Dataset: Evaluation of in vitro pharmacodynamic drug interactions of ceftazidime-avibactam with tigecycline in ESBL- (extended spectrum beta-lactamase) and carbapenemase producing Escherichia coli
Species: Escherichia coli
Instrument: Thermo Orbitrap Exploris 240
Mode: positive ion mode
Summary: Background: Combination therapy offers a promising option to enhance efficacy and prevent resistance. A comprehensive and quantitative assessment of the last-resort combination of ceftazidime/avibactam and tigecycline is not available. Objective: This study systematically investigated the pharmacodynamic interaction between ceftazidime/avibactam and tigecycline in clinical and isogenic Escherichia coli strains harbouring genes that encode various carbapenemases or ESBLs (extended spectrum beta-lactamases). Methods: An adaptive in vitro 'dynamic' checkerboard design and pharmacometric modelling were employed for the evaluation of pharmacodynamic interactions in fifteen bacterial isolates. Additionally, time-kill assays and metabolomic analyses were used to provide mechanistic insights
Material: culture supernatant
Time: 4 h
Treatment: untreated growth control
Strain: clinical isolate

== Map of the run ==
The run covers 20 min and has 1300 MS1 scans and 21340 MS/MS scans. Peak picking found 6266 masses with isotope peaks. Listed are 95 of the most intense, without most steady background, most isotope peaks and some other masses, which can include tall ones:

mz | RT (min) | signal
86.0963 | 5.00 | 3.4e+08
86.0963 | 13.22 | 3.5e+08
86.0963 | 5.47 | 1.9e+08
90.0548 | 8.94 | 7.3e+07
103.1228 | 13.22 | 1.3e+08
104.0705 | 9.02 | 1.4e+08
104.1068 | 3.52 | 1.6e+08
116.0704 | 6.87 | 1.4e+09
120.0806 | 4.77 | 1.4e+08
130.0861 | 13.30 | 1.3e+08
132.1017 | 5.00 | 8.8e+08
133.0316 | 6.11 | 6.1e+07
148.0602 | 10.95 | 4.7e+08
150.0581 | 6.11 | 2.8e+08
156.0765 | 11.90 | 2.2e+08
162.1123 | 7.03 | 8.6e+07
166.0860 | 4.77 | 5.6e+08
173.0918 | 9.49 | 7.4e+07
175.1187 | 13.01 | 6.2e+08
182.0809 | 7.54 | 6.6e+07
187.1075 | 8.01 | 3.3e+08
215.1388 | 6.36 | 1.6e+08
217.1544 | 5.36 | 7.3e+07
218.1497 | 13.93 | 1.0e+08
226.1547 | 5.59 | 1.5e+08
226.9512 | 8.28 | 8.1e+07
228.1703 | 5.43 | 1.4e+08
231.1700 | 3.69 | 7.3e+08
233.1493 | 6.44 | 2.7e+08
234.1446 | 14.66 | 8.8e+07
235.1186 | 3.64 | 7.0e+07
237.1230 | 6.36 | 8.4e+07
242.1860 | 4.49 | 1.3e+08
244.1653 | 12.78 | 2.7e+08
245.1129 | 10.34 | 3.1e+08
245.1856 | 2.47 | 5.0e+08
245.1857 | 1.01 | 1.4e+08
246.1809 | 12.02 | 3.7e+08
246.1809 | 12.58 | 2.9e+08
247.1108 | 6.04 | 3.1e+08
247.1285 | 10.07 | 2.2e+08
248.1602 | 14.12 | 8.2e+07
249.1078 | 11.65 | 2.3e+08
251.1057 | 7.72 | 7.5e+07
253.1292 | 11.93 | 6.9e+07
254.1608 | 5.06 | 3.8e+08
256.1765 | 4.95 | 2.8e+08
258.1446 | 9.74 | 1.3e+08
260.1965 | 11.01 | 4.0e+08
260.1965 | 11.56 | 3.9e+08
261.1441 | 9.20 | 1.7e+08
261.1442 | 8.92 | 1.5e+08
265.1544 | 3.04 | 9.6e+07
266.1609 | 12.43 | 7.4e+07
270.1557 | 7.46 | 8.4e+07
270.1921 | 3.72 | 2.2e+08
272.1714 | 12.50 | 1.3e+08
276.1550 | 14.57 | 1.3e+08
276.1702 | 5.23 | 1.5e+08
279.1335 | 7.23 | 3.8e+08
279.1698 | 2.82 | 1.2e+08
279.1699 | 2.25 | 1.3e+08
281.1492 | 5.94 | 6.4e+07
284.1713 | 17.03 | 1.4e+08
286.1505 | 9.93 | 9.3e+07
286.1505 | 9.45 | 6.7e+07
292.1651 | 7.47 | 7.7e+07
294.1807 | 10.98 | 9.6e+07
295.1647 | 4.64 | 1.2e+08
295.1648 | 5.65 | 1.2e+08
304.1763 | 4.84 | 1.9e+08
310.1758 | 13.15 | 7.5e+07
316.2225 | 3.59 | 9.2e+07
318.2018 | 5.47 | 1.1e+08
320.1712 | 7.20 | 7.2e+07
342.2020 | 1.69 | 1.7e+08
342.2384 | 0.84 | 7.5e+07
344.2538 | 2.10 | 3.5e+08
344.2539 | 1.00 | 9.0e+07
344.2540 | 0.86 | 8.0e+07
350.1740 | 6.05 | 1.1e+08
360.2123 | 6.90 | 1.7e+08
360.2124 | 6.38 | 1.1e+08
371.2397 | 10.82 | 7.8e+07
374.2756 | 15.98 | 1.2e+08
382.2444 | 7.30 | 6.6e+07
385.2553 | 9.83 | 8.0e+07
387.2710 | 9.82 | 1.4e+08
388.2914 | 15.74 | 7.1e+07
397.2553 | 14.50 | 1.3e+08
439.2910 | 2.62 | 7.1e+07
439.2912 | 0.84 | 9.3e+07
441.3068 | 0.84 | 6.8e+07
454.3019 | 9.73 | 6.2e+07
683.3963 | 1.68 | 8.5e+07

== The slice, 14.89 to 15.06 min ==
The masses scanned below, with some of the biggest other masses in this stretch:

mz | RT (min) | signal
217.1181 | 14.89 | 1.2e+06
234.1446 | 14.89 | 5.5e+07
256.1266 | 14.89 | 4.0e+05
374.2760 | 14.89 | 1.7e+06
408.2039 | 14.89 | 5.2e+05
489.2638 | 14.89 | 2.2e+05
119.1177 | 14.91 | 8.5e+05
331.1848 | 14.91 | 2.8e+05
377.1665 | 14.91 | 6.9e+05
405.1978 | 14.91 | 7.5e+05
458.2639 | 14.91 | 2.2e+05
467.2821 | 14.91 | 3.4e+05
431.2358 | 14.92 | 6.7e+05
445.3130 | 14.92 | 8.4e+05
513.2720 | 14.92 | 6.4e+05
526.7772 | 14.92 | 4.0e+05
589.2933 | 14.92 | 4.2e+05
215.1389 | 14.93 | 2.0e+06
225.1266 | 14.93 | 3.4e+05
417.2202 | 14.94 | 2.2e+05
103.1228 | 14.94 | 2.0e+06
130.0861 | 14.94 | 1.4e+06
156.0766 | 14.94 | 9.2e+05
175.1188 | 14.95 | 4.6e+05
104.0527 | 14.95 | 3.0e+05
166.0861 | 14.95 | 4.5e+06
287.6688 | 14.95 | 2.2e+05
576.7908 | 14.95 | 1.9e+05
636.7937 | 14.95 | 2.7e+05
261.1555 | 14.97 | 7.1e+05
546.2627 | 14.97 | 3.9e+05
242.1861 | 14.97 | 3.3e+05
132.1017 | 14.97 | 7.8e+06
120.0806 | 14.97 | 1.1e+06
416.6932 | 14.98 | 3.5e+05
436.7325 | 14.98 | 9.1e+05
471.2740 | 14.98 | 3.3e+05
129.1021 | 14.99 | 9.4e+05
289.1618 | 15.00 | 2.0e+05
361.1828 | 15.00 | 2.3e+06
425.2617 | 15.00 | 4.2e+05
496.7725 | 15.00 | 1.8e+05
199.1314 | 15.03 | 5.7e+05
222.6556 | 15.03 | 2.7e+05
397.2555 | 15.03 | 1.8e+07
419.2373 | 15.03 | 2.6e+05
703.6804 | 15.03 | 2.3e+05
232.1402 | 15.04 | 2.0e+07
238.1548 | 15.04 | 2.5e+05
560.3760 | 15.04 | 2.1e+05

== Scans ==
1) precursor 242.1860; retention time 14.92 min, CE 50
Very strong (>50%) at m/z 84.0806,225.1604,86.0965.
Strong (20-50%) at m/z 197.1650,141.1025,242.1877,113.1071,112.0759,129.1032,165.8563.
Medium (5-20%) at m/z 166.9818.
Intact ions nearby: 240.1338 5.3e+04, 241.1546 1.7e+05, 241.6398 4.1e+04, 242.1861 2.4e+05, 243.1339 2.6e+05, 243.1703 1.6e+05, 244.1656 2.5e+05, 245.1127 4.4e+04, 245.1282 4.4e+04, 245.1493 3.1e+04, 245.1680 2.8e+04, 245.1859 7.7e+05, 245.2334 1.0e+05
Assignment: C12H24N3O2+; most likely C12H23N3O2 as [M+H]+. No structure assigned.
Peaks: 84.0806 C5H10N+; 86.0965 C5H12N+; 112.0759 C6H10NO+; 113.1071 C6H13N2+; 141.1025 C7H13N2O+; 197.1650 C11H21N2O+; 225.1604 C12H21N2O2+; 242.1877 C12H24N3O2+ (precursor)
Structure candidates for C12H23N3O2 [M+H]+, most likely first: 3-(4-aminobutyl)-6-(2-methylpropyl)piperazine-2,5-dione, CC(C)CC1NC(=O)C(CCCCN)NC1=O (0.23); 3-(4-aminobutyl)-6-[(2S)-butan-2-yl]piperazine-2,5-dione, CCC(C)C1NC(=O)C(CCCCN)NC1=O (in silico) (0.04); other (0.73)

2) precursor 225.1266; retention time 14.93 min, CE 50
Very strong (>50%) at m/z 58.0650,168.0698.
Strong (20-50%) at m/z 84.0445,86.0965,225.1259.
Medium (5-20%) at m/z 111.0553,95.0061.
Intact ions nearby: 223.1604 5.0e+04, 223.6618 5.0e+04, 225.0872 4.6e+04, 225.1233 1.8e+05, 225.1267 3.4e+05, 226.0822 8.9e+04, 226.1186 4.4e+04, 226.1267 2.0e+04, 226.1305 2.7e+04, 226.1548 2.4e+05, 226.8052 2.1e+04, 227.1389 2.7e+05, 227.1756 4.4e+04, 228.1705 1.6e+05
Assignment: Ion formula C8H21N2O3S+; adduct and structure open. Likely class: Organic sulfonic acids and derivatives.
Peaks: 58.0650 C3H8N+; 84.0445 C4H6NO+; 86.0965 C5H12N+; 111.0553 C5H7N2O+; 225.1259 C8H21N2O3S+ (precursor)

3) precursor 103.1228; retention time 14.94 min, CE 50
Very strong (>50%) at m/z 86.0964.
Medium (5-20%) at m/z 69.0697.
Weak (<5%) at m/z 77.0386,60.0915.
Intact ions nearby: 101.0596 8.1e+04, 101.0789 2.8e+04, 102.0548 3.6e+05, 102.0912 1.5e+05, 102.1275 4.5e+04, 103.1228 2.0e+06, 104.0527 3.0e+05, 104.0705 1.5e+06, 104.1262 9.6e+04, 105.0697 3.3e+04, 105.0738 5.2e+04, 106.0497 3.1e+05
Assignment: C5H15N2+; most likely C5H14N2 as [M+H]+. No structure assigned. Likely class: Organonitrogen compounds.
Peaks: 86.0964 C5H12N+
Structure candidates for C5H14N2 [M+H]+, most likely first: Cadaverine, NCCCCCN (0.08); Dimethylaminopropylamine, CN(C)CCCN (0.06); N-Isopropylethylenediamine, CC(C)NCCN (0.04); N'-methyl-N'-propan-2-ylmethanediamine, CC(C)N(C)CN (0.04); other (0.78)

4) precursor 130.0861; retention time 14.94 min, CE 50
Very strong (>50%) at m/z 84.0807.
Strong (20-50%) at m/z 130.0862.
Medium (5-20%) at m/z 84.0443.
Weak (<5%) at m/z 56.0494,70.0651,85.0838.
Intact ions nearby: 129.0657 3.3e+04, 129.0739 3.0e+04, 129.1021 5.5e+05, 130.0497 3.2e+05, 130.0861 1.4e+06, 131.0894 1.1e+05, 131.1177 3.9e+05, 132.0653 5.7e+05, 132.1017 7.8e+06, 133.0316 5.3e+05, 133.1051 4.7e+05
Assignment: Ion formula C6H12NO2+; adduct and structure open. Likely class: Carboxylic acids and derivatives. Possibly formed in the source.
Peaks: 56.0494 C3H6N+; 84.0443 C4H6NO+; 84.0807 C5H10N+; 130.0862 C6H12NO2+ (precursor)

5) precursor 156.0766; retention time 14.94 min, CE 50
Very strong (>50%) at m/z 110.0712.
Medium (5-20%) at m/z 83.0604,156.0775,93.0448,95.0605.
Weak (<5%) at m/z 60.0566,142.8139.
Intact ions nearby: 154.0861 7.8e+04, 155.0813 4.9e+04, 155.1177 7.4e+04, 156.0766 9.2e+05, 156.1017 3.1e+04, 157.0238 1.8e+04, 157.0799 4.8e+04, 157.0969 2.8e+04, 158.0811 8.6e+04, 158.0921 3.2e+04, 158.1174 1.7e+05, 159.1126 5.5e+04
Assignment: Ion formula C6H10N3O2+; adduct and structure open. Likely class: Carboxylic acids and derivatives.
Peaks: 83.0604 C4H7N2+; 93.0448 C5H5N2+; 95.0605 C5H7N2+; 110.0712 C5H8N3+; 156.0775 C6H10N3O2+ (precursor)

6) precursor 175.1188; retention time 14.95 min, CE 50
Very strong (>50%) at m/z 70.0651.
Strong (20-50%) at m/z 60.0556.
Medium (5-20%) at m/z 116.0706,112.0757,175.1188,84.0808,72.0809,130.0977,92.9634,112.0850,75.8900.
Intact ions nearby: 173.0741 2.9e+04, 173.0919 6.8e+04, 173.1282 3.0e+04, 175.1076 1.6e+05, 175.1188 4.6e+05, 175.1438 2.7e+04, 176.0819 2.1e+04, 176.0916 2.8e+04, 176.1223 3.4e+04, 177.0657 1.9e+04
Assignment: C6H14N4O2, seen as [M+H]+. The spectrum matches Arginine, N=C(N)NCCCC(N)C(=O)O (MSI level 2). Isomers are not excluded. Belongs to Carboxylic acids and derivatives.
Peaks: 70.0651 C4H8N+; 72.0809 C4H10N+; 116.0706 C5H10NO2+; 130.0977 C5H12N3O+; 175.1188 C6H15N4O2+ (precursor)

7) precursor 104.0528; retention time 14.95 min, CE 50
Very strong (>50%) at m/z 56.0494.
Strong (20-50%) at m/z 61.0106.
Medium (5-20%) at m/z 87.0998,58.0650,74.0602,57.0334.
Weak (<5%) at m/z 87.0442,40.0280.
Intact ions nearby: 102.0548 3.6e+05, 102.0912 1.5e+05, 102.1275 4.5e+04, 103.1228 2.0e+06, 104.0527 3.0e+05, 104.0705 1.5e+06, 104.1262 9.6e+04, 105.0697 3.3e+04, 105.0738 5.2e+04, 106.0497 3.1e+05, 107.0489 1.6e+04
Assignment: Ion formula C4H10NS+; adduct and structure open. Possibly formed in the source.
Peaks: 56.0494 C3H6N+; 58.0650 C3H8N+; 61.0106 C2H5S+

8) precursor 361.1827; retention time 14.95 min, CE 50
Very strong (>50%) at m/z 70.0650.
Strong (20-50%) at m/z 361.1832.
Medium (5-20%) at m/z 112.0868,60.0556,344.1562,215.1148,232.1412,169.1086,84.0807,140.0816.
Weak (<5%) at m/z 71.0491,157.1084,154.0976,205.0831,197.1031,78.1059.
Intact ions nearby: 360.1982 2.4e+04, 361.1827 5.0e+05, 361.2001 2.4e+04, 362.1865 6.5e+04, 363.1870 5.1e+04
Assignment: C13H25N6O6+; most likely C13H24N6O6 as [M+H]+. No structure assigned.
Peaks: 70.0650 C4H8N+; 71.0491 C4H7O+; 84.0807 C5H10N+; 112.0868 C5H10N3+; 140.0816 C6H10N3O+; 157.1084 C6H13N4O+; 169.1086 C7H13N4O+; 344.1562 C13H22N5O6+; 361.1832 C13H25N6O6+ (precursor)
Structure candidates for C13H24N6O6 [M+H]+, most likely first: Arg-Gly-Glu, NC(N)=NCCCC(N)C(=O)NCC(=O)NC(CCC(=O)O)C(=O)O (0.49); other (0.51)

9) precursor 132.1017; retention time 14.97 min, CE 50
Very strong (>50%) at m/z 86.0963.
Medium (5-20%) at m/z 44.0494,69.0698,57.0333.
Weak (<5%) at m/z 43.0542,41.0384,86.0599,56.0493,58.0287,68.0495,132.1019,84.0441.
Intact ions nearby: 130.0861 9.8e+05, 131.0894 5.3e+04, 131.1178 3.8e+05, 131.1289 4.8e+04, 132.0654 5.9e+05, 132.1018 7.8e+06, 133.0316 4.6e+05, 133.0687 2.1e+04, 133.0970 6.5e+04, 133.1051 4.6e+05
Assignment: Formula C6H13NO2, ion [M+H]+. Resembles Leucine (CC(C)CC(N)C(=O)O) but not peak for peak; possibly an isomer. The isomer Norleucine (CCCCC(N)C(=O)O) fits about as well. Compound class: Organic acids and derivatives / Carboxylic acids and derivatives.
Peaks: 41.0384 C3H5+; 43.0542 C3H7+; 44.0494 C2H6N+; 69.0698 C5H9+; 86.0963 C5H12N+; 132.1019 C6H14NO2+ (precursor)

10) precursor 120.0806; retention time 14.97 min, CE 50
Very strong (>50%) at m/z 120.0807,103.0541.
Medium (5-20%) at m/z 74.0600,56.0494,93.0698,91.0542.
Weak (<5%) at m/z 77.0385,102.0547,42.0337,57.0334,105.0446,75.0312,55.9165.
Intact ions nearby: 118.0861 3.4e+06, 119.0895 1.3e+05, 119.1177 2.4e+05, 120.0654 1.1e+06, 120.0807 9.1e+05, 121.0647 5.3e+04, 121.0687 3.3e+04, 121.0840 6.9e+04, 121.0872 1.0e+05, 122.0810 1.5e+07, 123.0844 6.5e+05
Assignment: Ion formula C8H10N+; adduct and structure open. Possibly formed in the source.
Peaks: 56.0494 C3H6N+; 77.0385 C6H5+; 91.0542 C7H7+; 93.0698 C7H9+; 103.0541 C8H7+; 120.0807 C8H10N+ (precursor)

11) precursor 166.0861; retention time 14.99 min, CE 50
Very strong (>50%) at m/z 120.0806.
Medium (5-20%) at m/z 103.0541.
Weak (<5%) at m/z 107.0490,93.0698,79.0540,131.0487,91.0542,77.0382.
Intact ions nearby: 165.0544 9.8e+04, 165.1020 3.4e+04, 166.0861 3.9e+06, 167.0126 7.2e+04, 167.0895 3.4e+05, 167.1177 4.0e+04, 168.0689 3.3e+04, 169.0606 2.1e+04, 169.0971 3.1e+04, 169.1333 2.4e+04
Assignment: Phenylalanine, C9H11NO2, [M+H]+, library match (level 2). SMILES NC(Cc1ccccc1)C(=O)O. Class: Carboxylic acids and derivatives.
Peaks: 79.0540 C6H7+; 91.0542 C7H7+; 93.0698 C7H9+; 103.0541 C8H7+; 107.0490 C7H7O+; 120.0806 C8H10N+; 131.0487 C9H7O+

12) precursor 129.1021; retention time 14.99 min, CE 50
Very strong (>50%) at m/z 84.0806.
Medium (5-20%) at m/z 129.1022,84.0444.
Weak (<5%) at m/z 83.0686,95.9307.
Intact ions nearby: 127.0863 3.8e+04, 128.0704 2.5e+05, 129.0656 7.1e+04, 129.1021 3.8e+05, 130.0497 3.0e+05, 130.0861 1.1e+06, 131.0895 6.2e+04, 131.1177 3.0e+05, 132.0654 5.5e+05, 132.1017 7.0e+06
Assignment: Ion formula C6H13N2O+; adduct and structure open. Possibly formed in the source.
Peaks: 84.0444 C4H6NO+; 84.0806 C5H10N+; 129.1022 C6H13N2O+ (precursor)

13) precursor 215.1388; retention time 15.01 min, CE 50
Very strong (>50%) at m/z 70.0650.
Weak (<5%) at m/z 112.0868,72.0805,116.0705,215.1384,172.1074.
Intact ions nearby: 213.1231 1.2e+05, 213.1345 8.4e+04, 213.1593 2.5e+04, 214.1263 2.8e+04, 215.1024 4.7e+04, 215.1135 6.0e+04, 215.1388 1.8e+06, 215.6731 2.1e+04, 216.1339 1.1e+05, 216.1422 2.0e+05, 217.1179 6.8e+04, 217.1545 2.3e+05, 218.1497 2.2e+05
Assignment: C10H19N2O3+; most likely C10H18N2O3 as [M+H]+. No structure assigned. Likely class: Carboxylic acids and derivatives.
Peaks: 70.0650 C4H8N+; 215.1384 C10H19N2O3+ (precursor)
Structure candidates for C10H18N2O3 [M+H]+, most likely first: H-Pro-Val-OH, CC(C)C(NC(=O)C1CCCN1)C(=O)O (0.15); other (0.85)

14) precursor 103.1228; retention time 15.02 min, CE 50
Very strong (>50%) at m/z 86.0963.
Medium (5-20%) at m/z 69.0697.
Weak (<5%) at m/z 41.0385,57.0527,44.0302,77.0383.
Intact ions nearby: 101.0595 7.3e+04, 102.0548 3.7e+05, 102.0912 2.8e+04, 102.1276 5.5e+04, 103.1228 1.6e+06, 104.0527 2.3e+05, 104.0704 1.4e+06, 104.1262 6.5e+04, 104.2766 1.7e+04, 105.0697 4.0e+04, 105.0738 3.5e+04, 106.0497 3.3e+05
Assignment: C5H14N2, seen as [M+H]+; assigned to Cadaverine, NCCCCCN. Likely class: Organonitrogen compounds.
Peaks: 41.0385 C3H5+; 86.0963 C5H12N+
Structure candidates for C5H14N2 [M+H]+, most likely first: Cadaverine, NCCCCCN (0.91); other (0.09)

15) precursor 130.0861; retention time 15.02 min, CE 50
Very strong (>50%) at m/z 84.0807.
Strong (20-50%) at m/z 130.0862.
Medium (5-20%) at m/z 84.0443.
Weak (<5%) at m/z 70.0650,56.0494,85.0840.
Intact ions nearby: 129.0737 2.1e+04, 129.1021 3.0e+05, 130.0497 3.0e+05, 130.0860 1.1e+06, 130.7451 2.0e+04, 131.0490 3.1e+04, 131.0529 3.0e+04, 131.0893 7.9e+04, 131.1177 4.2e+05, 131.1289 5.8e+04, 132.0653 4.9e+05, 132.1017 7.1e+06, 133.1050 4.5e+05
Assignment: Ion formula C6H12NO2+; adduct and structure open. Likely class: Carboxylic acids and derivatives. Possibly formed in the source.
Peaks: 70.0650 C4H8N+; 84.0443 C4H6NO+; 84.0807 C5H10N+; 130.0862 C6H12NO2+ (precursor)

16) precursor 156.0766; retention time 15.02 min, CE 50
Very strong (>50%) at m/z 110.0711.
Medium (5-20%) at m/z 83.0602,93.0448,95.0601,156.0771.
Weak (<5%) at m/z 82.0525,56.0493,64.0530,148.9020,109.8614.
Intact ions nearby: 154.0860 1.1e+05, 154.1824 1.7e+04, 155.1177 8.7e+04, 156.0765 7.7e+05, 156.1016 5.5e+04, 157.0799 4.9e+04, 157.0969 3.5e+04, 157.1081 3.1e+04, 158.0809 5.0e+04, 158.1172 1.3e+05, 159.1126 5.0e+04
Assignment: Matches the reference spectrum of histidine. Formula C6H9N3O2, ion [M+H]+, structure c1nc[nH]c1CC(N)C(=O)O. Isomers are not excluded. Belongs to Carboxylic acids and derivatives.
Peaks: 56.0493 C3H6N+; 83.0602 C4H7N2+; 93.0448 C5H5N2+; 95.0601 C5H7N2+; 110.0711 C5H8N3+ histidine immonium; 156.0771 C6H10N3O2+ (precursor)

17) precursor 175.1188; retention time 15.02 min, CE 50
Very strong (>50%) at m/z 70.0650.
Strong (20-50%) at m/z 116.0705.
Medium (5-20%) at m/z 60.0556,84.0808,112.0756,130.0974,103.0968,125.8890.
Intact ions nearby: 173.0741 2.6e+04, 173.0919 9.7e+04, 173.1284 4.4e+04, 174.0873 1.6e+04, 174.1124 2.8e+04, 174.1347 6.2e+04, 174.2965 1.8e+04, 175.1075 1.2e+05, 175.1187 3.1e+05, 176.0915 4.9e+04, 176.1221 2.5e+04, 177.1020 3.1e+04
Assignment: Ion formula C6H15N4O2+; adduct and structure open. Likely class: Carboxylic acids and derivatives.
Peaks: 70.0650 C4H8N+; 84.0808 C5H10N+; 116.0705 C5H10NO2+; 130.0974 C5H12N3O+

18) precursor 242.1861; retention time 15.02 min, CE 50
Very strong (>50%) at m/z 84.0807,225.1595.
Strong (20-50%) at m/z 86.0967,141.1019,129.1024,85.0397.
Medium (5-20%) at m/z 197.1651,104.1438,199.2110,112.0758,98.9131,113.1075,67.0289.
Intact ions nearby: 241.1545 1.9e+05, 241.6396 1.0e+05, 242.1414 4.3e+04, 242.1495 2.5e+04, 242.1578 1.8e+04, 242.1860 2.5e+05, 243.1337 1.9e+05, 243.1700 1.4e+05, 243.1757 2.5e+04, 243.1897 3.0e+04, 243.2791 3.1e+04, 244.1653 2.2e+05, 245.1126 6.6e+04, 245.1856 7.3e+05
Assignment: C12H24N3O2+; most likely C12H23N3O2 as [M+H]+. No structure assigned.
Peaks: 67.0289 C3H3N2+; 84.0807 C5H10N+; 85.0397 C3H5N2O+; 86.0967 C5H12N+; 112.0758 C6H10NO+; 113.1075 C6H13N2+; 129.1024 C6H13N2O+; 141.1019 C7H13N2O+; 197.1651 C11H21N2O+; 225.1595 C12H21N2O2+
Structure candidates for C12H23N3O2 [M+H]+, most likely first: 3-(4-aminobutyl)-6-(2-methylpropyl)piperazine-2,5-dione, CC(C)CC1NC(=O)C(CCCCN)NC1=O (0.23); 3-(4-aminobutyl)-6-[(2S)-butan-2-yl]piperazine-2,5-dione, CCC(C)C1NC(=O)C(CCCCN)NC1=O (in silico) (0.04); other (0.73)

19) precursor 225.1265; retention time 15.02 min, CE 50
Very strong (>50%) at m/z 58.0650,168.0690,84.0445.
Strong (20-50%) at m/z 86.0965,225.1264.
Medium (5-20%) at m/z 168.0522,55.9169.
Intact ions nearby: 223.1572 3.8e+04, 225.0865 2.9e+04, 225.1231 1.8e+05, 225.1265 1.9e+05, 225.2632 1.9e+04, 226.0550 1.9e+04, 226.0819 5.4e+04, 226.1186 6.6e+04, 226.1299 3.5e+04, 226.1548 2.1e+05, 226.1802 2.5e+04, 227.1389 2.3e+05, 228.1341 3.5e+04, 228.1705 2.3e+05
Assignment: Ion formula C8H21N2O3S+; adduct and structure open. Likely class: Organic sulfonic acids and derivatives.
Peaks: 58.0650 C3H8N+; 84.0445 C4H6NO+; 86.0965 C5H12N+; 168.0690 C5H14NO3S+; 225.1264 C8H21N2O3S+ (precursor)

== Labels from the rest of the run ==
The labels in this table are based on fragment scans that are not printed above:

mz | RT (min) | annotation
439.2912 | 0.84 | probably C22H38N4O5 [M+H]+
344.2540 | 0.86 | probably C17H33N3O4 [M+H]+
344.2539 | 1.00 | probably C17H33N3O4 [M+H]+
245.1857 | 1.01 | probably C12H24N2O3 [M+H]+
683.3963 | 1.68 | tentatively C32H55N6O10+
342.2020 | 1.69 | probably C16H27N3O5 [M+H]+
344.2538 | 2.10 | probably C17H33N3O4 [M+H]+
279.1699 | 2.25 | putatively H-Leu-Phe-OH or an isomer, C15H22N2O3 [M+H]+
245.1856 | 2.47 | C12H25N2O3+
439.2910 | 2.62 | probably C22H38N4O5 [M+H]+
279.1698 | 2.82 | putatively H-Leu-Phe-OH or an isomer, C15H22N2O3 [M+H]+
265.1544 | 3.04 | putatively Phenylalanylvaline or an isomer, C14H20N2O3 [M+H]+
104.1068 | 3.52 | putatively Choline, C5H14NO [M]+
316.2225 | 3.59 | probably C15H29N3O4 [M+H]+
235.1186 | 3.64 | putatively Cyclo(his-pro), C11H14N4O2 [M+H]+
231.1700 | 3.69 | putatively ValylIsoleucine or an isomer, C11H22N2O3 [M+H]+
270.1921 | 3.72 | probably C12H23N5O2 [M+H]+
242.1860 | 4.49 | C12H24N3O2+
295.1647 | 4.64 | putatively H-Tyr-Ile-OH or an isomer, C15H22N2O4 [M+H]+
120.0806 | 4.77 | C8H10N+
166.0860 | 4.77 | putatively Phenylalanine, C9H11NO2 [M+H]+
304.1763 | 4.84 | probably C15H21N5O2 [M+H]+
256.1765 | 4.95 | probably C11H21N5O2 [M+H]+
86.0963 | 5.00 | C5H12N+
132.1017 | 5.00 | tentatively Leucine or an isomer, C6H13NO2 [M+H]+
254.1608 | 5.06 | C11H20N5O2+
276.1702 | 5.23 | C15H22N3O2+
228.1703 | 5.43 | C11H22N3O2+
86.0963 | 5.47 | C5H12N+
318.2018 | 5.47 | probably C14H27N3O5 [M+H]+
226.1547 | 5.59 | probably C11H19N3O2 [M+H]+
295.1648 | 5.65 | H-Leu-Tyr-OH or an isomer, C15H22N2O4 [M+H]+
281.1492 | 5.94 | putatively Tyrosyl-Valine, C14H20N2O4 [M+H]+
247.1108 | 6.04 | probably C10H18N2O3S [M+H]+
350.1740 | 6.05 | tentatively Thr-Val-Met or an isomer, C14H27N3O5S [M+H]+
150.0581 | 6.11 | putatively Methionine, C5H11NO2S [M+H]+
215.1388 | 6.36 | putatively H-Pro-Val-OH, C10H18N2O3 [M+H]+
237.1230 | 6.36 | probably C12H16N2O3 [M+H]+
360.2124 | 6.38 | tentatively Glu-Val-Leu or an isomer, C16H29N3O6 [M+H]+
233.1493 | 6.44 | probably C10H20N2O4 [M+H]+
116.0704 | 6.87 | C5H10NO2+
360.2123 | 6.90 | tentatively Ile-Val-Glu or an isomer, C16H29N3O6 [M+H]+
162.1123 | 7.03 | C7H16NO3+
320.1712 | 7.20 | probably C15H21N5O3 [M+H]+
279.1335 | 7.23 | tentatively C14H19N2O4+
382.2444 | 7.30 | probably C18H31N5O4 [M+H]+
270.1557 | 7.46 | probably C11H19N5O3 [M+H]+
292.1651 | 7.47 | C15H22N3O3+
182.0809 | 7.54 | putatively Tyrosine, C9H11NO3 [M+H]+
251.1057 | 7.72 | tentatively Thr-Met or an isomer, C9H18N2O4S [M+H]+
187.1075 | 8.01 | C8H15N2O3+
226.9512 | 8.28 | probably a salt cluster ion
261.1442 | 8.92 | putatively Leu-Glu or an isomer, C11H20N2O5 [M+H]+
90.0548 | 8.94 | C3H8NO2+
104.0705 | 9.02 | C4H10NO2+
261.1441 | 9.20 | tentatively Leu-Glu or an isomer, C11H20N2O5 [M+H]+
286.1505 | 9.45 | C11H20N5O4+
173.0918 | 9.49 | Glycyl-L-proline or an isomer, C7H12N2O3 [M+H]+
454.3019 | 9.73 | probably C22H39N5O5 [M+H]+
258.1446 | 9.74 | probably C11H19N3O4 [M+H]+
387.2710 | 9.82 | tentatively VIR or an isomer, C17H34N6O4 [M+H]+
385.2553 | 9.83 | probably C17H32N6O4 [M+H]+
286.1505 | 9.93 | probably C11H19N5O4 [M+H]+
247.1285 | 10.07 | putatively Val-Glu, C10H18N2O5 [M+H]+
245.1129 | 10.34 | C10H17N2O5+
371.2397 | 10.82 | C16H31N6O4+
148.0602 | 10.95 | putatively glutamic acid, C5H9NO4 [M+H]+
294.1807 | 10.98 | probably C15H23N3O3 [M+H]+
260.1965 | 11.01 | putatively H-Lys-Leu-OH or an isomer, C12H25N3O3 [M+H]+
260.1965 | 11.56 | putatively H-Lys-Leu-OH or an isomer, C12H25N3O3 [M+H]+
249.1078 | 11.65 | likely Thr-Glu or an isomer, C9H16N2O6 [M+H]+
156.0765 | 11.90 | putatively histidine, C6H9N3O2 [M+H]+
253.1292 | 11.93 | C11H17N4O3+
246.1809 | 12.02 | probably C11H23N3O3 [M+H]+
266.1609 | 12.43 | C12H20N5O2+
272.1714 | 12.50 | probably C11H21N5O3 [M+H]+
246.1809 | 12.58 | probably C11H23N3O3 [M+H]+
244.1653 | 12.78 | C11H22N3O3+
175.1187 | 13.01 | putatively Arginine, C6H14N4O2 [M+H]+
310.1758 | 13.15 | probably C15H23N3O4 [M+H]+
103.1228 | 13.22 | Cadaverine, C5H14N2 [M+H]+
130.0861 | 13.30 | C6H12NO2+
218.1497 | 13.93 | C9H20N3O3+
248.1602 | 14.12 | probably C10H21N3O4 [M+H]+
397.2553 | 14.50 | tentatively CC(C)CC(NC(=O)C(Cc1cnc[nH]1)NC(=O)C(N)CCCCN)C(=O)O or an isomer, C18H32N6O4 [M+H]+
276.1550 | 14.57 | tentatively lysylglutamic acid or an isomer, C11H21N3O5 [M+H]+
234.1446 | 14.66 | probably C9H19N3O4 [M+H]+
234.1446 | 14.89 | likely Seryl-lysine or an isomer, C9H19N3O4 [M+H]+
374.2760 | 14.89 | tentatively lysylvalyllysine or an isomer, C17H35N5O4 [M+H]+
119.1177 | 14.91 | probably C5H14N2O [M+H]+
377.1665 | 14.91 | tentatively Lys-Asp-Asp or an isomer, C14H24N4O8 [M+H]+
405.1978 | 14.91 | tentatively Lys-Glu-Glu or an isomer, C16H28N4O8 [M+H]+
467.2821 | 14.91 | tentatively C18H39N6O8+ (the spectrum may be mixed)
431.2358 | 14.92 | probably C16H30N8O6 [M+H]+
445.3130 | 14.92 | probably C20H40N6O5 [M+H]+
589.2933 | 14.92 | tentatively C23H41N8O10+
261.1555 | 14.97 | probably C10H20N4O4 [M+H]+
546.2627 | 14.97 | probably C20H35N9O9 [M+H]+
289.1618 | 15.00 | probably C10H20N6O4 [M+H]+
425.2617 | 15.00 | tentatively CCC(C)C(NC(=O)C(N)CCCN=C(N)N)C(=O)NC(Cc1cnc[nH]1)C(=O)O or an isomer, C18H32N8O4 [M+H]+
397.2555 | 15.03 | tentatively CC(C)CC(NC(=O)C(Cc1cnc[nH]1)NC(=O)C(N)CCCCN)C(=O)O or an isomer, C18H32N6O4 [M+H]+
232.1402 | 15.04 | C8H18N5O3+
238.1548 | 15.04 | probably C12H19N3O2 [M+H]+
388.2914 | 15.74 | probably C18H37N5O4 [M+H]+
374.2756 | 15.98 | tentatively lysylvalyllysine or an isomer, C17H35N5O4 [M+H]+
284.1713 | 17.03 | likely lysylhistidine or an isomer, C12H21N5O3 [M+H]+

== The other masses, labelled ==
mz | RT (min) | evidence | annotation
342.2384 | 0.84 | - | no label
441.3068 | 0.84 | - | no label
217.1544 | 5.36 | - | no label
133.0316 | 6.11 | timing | probably [M+H-NH3]+ of the molecule that gives 150.0581 (putatively Methionine)
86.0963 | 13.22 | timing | probably [M+H-NH3]+ of the molecule that gives 103.1228 (Cadaverine)
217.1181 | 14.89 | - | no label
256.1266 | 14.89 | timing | probably [M+Na]+ of the molecule that gives 234.1446 (likely Seryl-lysine or an isomer)
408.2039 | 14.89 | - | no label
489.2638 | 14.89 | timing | probably [2M+Na]+ of the molecule that gives 234.1446 (likely Seryl-lysine or an isomer)
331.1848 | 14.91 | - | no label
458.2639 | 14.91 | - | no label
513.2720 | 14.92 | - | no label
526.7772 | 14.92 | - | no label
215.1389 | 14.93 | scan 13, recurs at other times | probably C10H18N2O3 [M+H]+ (perhaps background, or a peak's tail)
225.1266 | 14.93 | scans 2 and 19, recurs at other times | C8H21N2O3S+ (perhaps background, or a peak's tail)
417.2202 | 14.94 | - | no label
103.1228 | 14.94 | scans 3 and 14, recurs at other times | Cadaverine, C5H14N2 [M+H]+ (perhaps background, or a peak's tail)
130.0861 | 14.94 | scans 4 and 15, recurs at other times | C6H12NO2+ (perhaps background, or a peak's tail)
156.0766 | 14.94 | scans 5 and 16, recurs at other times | putatively histidine, C6H9N3O2 [M+H]+ (perhaps background, or a peak's tail)
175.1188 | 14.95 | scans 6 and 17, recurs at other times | putatively Arginine, C6H14N4O2 [M+H]+ (perhaps background, or a peak's tail)
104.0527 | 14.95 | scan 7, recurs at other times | C4H10NS+ (perhaps background, or a peak's tail)
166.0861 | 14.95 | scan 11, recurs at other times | putatively Phenylalanine, C9H11NO2 [M+H]+ (perhaps background, or a peak's tail)
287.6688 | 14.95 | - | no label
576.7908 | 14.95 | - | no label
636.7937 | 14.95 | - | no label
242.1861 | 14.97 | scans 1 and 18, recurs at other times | probably C12H23N3O2 [M+H]+ (perhaps background, or a peak's tail)
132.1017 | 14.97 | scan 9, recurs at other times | tentatively Leucine or an isomer, C6H13NO2 [M+H]+ (perhaps background, or a peak's tail)
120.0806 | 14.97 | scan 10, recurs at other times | C8H10N+ (perhaps background, or a peak's tail)
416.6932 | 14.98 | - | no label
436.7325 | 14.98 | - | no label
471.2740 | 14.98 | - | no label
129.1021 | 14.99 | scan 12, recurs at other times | C6H13N2O+ (perhaps background, or a peak's tail)
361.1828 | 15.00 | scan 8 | probably C13H24N6O6 [M+H]+
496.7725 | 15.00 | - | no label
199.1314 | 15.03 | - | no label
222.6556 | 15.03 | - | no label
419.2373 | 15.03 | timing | probably [M+Na]+ of the molecule that gives 397.2555 (C18H32N6O4)
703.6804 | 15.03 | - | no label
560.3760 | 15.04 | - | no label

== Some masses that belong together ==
- At 6.11 min, 2 masses probably come from one molecule, putatively Methionine (C5H11NO2S): 150.0581 [M+H]+ and 133.0316 [M+H-NH3]+.
- At 13.22 min, 2 masses probably come from one molecule, Cadaverine (C5H14N2): 103.1228 [M+H]+ and 86.0963 [M+H-NH3]+.
- At 14.89 min, 3 masses probably come from one molecule, likely Seryl-lysine or an isomer (C9H19N3O4): 234.1446 [M+H]+, 256.1266 [M+Na]+ and 489.2638 [2M+Na]+.
- At 15.03 min, 2 masses probably come from one molecule, tentatively CC(C)CC(NC(=O)C(Cc1cnc[nH]1)NC(=O)C(N)CCCCN)C(=O)O or an isomer (C18H32N6O4): 397.2555 [M+H]+ and 419.2373 [M+Na]+.